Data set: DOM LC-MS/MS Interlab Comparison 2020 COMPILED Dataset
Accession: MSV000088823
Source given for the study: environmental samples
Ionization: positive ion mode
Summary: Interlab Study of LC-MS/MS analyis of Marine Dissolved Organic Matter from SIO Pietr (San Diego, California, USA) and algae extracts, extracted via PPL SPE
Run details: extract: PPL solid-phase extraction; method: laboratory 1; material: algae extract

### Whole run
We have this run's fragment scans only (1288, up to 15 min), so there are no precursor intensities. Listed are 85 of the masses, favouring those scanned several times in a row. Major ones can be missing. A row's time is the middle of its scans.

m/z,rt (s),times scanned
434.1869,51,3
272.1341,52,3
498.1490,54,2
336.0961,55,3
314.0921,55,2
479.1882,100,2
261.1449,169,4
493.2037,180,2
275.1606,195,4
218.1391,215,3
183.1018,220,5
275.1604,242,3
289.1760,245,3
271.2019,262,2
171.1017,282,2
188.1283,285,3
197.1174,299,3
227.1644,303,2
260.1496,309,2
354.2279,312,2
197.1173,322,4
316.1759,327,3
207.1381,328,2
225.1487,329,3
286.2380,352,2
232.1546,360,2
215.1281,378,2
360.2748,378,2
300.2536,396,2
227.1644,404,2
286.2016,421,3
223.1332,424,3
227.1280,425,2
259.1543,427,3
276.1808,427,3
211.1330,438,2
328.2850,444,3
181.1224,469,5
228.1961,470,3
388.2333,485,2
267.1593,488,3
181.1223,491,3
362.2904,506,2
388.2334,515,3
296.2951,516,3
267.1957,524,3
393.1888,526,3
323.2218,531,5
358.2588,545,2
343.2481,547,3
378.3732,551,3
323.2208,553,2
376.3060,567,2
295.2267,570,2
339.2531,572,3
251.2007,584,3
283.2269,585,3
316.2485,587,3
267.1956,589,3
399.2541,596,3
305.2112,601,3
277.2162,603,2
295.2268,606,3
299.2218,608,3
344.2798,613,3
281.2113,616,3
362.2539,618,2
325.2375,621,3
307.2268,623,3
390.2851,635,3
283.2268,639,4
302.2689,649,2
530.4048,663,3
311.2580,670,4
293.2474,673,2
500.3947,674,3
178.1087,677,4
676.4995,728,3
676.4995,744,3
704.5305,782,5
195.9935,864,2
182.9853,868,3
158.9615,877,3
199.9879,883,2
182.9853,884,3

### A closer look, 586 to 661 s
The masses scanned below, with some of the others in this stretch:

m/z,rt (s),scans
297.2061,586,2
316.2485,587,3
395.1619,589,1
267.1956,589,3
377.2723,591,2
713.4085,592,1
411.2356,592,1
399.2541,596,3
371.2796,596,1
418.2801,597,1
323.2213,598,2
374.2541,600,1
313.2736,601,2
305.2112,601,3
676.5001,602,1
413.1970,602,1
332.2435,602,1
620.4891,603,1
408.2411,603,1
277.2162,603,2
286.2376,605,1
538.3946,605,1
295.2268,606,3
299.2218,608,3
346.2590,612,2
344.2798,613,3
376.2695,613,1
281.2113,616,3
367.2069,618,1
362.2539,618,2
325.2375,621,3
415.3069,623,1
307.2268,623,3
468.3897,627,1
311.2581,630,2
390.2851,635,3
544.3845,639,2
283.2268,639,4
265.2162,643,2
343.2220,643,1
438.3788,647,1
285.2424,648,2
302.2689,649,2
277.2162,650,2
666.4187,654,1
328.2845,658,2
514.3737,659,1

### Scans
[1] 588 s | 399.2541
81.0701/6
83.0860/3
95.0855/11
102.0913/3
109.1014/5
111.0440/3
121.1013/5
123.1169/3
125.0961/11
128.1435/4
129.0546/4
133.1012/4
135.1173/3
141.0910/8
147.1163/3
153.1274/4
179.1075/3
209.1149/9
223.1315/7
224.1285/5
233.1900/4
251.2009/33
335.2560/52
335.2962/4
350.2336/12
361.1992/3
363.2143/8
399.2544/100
By mass alone: 153.1274 C10H17O+, 141.0910 C8H13O2+, 135.1173 C10H15+, 133.1012 C10H13+, 129.0546 C6H9O3+, 128.1435 C8H18N+, 125.0961 C8H13O+, 123.1169 C9H15+, 111.0440 C6H7O2+, 109.1014 C8H13+, 102.0913 C5H12NO+, 95.0855 C7H11+, 83.0860 C6H11+, 81.0701 C6H9+. No confident formula. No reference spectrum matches.

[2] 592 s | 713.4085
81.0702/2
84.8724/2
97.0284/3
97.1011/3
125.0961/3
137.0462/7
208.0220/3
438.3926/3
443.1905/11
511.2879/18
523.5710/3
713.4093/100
Ion C35H62NaO13+, likely [M+Na]+ of C35H62O13; structure open. A better scan would help confirm this.
Peaks: 81.0702: C6H9+; 97.0284: C5H5O2+; 97.1011: C7H13+; 125.0961: C8H13O+; 511.2879: C25H44NaO9+; 713.4093: precursor

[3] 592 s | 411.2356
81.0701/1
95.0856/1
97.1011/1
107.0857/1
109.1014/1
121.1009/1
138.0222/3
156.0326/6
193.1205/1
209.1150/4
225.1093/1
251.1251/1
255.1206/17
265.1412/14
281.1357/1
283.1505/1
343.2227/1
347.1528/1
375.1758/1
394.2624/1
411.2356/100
Tentative composition C20H36NaO7+.
Peaks: 81.0701: C6H9+; 107.0857: C8H11+; 209.1150: C10H18NaO3+; 251.1251: C12H20NaO4+; 255.1206: C11H20NaO5+; 265.1412: C13H22NaO4+; 281.1357: C13H22NaO5+; 411.2356: precursor

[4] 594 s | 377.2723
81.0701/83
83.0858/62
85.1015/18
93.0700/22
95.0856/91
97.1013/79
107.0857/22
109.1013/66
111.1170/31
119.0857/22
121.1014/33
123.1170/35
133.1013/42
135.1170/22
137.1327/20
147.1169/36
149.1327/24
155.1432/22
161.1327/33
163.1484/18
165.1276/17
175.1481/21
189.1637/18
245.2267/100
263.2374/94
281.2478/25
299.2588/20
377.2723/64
Candidate ion formulas, none certain: C20H41O4S+ 0.89. The first would be C20H40O4S as [M+H]+. Assuming C20H41O4S+: fragments: 299.2588 C18H35O3+, 281.2478 C18H33O2+, 263.2374 C18H31O+, 245.2267 C18H29+, 189.1637 C14H21+, 175.1481 C13H19+, 165.1276 C11H17O+, 163.1484 C12H19+, 161.1327 C12H17+, 155.1432 C10H19O+, 149.1327 C11H17+, 147.1169 C11H15+, 137.1327 C10H17+, 135.1170 C10H15+, 133.1013 C10H13+, 123.1170 C9H15+, 119.0857 C9H11+, 111.1170 C8H15+, 109.1013 C8H13+, 107.0857 C8H11+, 97.1013 C7H13+, 95.0856 C7H11+, 93.0700 C7H9+, 85.1015 C6H13+, 83.0858 C6H11+, 81.0701 C6H9+. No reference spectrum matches.

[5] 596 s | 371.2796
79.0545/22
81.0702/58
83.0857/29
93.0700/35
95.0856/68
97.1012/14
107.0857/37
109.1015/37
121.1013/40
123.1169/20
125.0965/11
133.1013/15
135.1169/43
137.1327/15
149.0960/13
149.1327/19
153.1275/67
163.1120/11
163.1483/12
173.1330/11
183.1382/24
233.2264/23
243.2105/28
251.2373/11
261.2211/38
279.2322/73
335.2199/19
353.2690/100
A weak lead: MG 18:2;O, C21H38O5, [M+H]+.
Peaks: 79.0545: C6H7+; 81.0702: C6H9+; 83.0857: C6H11+; 93.0700: C7H9+; 95.0856: C7H11+; 97.1012: C7H13+; 107.0857: C8H11+; 109.1015: C8H13+; 123.1169: C9H15+; 125.0965: C8H13O+; 133.1013: C10H13+; 135.1169: C10H15+; 137.1327: C10H17+; 149.0960: C10H13O+; 149.1327: C11H17+; 153.1275: C10H17O+; 163.1120: C11H15O+; 163.1483: C12H19+; 173.1330: C13H17+; 183.1382: C11H19O2+; 233.2264: C17H29+; 243.2105: C18H27+; 251.2373: C17H31O+; 261.2211: C18H29O+; 279.2322: C18H31O2+; 353.2690: C21H37O4+

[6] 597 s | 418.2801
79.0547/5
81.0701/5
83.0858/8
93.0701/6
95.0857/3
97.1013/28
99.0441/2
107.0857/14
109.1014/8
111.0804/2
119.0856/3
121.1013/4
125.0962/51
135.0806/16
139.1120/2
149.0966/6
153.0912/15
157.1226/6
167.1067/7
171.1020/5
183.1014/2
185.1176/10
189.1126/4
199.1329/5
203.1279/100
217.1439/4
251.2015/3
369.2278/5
Ion C21H40NO7+, likely [M+NH4]+ of C21H36O7; structure open. Likely class: Carboxylic acids and derivatives.
Peaks: 79.0547: C6H7+; 81.0701: C6H9+; 83.0858: C6H11+; 93.0701: C7H9+; 97.1013: C7H13+; 107.0857: C8H11+; 109.1014: C8H13+; 125.0962: C8H13O+; 135.0806: C9H11O+; 149.0966: C10H13O+; 153.0912: C9H13O2+; 157.1226: C9H17O2+; 167.1067: C10H15O2+; 171.1020: C9H15O3+; 185.1176: C10H17O3+; 199.1329: C11H19O3+; 203.1279: C10H19O4+; 369.2278: C20H33O6+

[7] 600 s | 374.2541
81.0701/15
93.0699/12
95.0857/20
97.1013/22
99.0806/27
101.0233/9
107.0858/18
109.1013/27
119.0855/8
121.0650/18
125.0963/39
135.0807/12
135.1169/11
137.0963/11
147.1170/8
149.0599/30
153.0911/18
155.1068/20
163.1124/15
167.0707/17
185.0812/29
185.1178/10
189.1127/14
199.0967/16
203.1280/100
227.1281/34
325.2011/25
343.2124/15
Ion C19H36NO6+, likely [M+NH4]+ of C19H32O6; structure open.
Peaks: 81.0701: C6H9+; 93.0699: C7H9+; 95.0857: C7H11+; 97.1013: C7H13+; 99.0806: C6H11O+; 101.0233: C4H5O3+; 107.0858: C8H11+; 109.1013: C8H13+; 119.0855: C9H11+; 121.0650: C8H9O+; 125.0963: C8H13O+; 135.0807: C9H11O+; 135.1169: C10H15+; 137.0963: C9H13O+; 147.1170: C11H15+; 149.0599: C9H9O2+; 153.0911: C9H13O2+; 155.1068: C9H15O2+; 163.1124: C11H15O+; 167.0707: C9H11O3+; 185.0812: C9H13O4+; 185.1178: C10H17O3+; 189.1127: C9H17O4+; 199.0967: C10H15O4+; 203.1280: C10H19O4+; 227.1281: C12H19O4+; 325.2011: C18H29O5+; 343.2124: C18H31O6+

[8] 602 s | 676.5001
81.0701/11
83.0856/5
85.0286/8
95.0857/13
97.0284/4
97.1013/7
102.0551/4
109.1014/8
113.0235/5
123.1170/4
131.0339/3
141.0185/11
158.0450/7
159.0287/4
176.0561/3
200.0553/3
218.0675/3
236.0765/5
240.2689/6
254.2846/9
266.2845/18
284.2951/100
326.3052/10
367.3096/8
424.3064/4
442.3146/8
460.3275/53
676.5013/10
Ion C36H70NO10+, likely [M+H]+ of C36H69NO10; structure open.
Peaks: 81.0701: C6H9+; 83.0856: C6H11+; 85.0286: C4H5O2+; 95.0857: C7H11+; 97.0284: C5H5O2+; 97.1013: C7H13+; 102.0551: C4H8NO2+; 109.1014: C8H13+; 113.0235: C5H5O3+; 141.0185: C6H5O4+; 158.0450: C6H8NO4+; 159.0287: C6H7O5+; 236.0765: C8H14NO7+; 240.2689: C16H34N+; 254.2846: C17H36N+; 266.2845: C18H36N+; 284.2951: C18H38NO+; 326.3052: C20H40NO2+; 460.3275: C24H46NO7+; 676.5013: precursor

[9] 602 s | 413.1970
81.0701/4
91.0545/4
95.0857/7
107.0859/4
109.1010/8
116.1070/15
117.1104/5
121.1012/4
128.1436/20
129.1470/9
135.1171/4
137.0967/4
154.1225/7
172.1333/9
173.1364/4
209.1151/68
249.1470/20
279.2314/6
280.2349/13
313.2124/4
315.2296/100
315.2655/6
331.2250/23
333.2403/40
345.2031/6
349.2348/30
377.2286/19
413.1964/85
Tentative composition C19H34NaO6S+.
Peaks: 81.0701: C6H9+; 95.0857: C7H11+; 109.1010: C8H13+; 135.1171: C10H15+; 209.1151: C10H18NaO3+; 249.1470: C13H22NaO3+; 279.2314: C18H31O2+; 315.2296: C19H32NaO2+; 331.2250: C19H32NaO3+; 333.2403: C19H34NaO3+; 349.2348: C19H34NaO4+; 413.1964: precursor

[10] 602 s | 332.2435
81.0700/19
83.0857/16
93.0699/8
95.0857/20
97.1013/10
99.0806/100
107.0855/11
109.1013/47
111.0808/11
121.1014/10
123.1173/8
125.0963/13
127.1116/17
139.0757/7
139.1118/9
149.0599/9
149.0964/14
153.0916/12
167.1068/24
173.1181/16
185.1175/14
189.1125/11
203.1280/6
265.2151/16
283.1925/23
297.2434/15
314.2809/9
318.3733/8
Ion C17H34NO5+, likely [M+NH4]+ of C17H30O5; structure open.
Peaks: 81.0700: C6H9+; 83.0857: C6H11+; 93.0699: C7H9+; 95.0857: C7H11+; 97.1013: C7H13+; 99.0806: C6H11O+; 107.0855: C8H11+; 109.1013: C8H13+; 111.0808: C7H11O+; 123.1173: C9H15+; 125.0963: C8H13O+; 127.1116: C8H15O+; 139.0757: C8H11O2+; 139.1118: C9H15O+; 149.0599: C9H9O2+; 149.0964: C10H13O+; 153.0916: C9H13O2+; 167.1068: C10H15O2+; 173.1181: C9H17O3+; 185.1175: C10H17O3+; 189.1125: C9H17O4+; 203.1280: C10H19O4+

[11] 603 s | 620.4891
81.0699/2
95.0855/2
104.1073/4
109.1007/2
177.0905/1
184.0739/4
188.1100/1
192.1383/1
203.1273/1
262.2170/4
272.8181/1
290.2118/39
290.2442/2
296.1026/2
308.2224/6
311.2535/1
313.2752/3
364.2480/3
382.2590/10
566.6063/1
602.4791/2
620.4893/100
Tentative composition C37H66NO6+.
Peaks: 81.0699: C6H9+; 95.0855: C7H11+; 104.1073: C5H14NO+; 109.1007: C8H13+; 262.2170: C17H28NO+; 290.2118: C18H28NO2+; 308.2224: C18H30NO3+; 313.2752: C19H37O3+; 364.2480: C21H34NO4+; 382.2590: C21H36NO5+; 602.4791: C37H64NO5+; 620.4893: precursor

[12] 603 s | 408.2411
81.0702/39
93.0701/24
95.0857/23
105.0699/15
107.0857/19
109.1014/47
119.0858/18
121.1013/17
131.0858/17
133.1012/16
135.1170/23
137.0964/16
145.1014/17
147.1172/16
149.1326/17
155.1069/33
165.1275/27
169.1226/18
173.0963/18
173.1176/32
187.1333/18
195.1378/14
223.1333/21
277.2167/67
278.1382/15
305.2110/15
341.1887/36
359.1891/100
Ion C19H38NO6S+, likely [M+NH4]+ of C19H34O6S; structure open.
Peaks: 81.0702: C6H9+; 93.0701: C7H9+; 95.0857: C7H11+; 105.0699: C8H9+; 107.0857: C8H11+; 109.1014: C8H13+; 119.0858: C9H11+; 131.0858: C10H11+; 133.1012: C10H13+; 135.1170: C10H15+; 137.0964: C9H13O+; 145.1014: C11H13+; 147.1172: C11H15+; 149.1326: C11H17+; 155.1069: C9H15O2+; 165.1275: C11H17O+; 169.1226: C10H17O2+; 173.0963: C12H13O+; 173.1176: C9H17O3+; 187.1333: C10H19O3+; 195.1378: C12H19O2+; 223.1333: C13H19O3+; 277.2167: C18H29O2+; 305.2110: C19H29O3+; 359.1891: C18H31O5S+

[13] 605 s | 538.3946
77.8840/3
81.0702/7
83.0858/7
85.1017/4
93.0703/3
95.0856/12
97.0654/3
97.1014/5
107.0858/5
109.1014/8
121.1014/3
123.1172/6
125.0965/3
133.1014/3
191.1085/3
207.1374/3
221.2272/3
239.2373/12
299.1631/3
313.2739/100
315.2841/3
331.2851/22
Candidate ion formulas, none certain: C27H56NO9+ 0.68. The first would be C27H52O9 as [M+NH4]+. Assuming C27H56NO9+: peaks explained: 331.2851 C19H39O4+, 313.2739 C19H37O3+, 239.2373 C16H31O+, 123.1172 C9H15+, 109.1014 C8H13+, 107.0858 C8H11+, 97.1014 C7H13+, 95.0856 C7H11+, 83.0858 C6H11+, 81.0702 C6H9+. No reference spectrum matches.

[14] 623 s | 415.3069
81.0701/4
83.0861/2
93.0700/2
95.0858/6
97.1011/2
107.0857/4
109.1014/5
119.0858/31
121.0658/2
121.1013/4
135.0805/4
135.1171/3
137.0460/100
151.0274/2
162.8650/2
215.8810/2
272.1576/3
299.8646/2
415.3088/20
Candidate ion formulas, none certain: C24H39N4O2+ 0.74. The first would be C24H38N4O2 as [M+H]+. Assuming C24H39N4O2+: peaks explained: 137.0460 C5H5N4O+, 135.0805 C9H11O+, 119.0858 C9H11+, 109.1014 C8H13+, 107.0857 C8H11+, 95.0858 C7H11+. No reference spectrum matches.

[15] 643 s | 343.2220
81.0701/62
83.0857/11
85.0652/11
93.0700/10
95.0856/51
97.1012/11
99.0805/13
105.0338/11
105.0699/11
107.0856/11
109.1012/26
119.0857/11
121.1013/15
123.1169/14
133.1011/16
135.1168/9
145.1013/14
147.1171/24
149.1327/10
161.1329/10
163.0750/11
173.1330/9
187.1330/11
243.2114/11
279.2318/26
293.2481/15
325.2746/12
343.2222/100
By mass alone: 173.1330 C13H17+, 161.1329 C12H17+, 149.1327 C11H17+, 147.1171 C11H15+, 145.1013 C11H13+, 135.1168 C10H15+, 133.1011 C10H13+, 123.1169 C9H15+, 119.0857 C9H11+, 109.1012 C8H13+, 107.0856 C8H11+, 105.0699 C8H9+, 99.0805 C6H11O+, 97.1012 C7H13+, 95.0856 C7H11+, 93.0700 C7H9+, 85.0652 C5H9O+, 83.0857 C6H11+, 81.0701 C6H9+. No confident formula. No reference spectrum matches.

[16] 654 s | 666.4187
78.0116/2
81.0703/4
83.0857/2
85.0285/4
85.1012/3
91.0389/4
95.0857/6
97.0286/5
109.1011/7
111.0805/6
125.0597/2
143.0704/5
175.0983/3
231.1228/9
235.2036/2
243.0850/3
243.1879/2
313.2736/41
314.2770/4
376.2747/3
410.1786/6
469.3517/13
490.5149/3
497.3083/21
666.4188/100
By mass alone: 143.0704 C7H11O3+, 111.0805 C7H11O+, 109.1011 C8H13+, 97.0286 C5H5O2+, 95.0857 C7H11+, 91.0389 C3H7O3+, 85.1012 C6H13+, 85.0285 C4H5O2+, 83.0857 C6H11+, 81.0703 C6H9+. No confident formula. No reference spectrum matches.

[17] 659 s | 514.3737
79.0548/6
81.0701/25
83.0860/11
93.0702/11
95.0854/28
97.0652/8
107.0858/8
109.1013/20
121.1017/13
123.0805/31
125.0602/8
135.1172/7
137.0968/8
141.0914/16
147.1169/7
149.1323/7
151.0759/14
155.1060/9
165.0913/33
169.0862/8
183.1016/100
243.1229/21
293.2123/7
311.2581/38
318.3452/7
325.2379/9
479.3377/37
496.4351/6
Tentative composition C28H52NO7+.
Peaks: 79.0548: C6H7+; 81.0701: C6H9+; 83.0860: C6H11+; 93.0702: C7H9+; 95.0854: C7H11+; 97.0652: C6H9O+; 107.0858: C8H11+; 109.1013: C8H13+; 123.0805: C8H11O+; 125.0602: C7H9O2+; 135.1172: C10H15+; 137.0968: C9H13O+; 141.0914: C8H13O2+; 147.1169: C11H15+; 149.1323: C11H17+; 151.0759: C9H11O2+; 155.1060: C9H15O2+; 165.0913: C10H13O2+; 169.0862: C9H13O3+; 183.1016: C10H15O3+; 243.1229: C12H19O5+; 293.2123: C18H29O3+; 311.2581: C19H35O3+; 325.2379: C19H33O4+; 479.3377: C28H47O6+

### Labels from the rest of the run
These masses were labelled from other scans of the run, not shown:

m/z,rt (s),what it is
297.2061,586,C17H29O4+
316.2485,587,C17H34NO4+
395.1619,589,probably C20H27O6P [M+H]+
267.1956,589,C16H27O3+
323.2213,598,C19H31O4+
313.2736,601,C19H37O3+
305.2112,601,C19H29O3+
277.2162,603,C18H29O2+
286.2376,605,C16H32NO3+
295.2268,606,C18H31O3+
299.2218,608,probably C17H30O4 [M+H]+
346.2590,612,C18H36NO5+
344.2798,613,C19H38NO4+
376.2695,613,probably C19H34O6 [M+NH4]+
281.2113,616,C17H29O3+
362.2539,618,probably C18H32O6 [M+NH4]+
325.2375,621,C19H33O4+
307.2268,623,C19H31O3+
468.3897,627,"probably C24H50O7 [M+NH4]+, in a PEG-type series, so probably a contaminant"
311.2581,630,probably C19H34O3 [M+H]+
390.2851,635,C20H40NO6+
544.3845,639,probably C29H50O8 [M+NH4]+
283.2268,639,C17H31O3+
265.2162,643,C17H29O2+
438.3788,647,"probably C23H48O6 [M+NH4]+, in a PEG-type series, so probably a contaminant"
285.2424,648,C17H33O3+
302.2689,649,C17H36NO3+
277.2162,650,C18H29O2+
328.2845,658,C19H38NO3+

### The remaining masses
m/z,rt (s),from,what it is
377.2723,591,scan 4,unknown
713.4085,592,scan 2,probably C35H62O13 [M+Na]+
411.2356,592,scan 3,tentatively C20H36NaO7+
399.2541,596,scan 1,unknown
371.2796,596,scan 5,"tentatively MG 18:2;O, C21H38O5 [M+H]+"
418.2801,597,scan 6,probably C21H36O7 [M+NH4]+
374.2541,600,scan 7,probably C19H32O6 [M+NH4]+
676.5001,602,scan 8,probably C36H69NO10 [M+H]+
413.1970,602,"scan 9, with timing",probably [M+Na]+ of the molecule that gives 408.2411 (C19H34O6S)
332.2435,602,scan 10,probably C17H30O5 [M+NH4]+
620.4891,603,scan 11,tentatively C37H66NO6+
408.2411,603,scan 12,probably C19H34O6S [M+NH4]+
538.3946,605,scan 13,unknown
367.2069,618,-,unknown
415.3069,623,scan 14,unknown
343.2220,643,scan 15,unknown
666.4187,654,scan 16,unknown
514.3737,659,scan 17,tentatively C28H52NO7+

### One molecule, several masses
- At 603 s, 2 masses probably come from one molecule, C19H34O6S: 408.2411 [M+NH4]+ and 413.1970 [M+Na]+.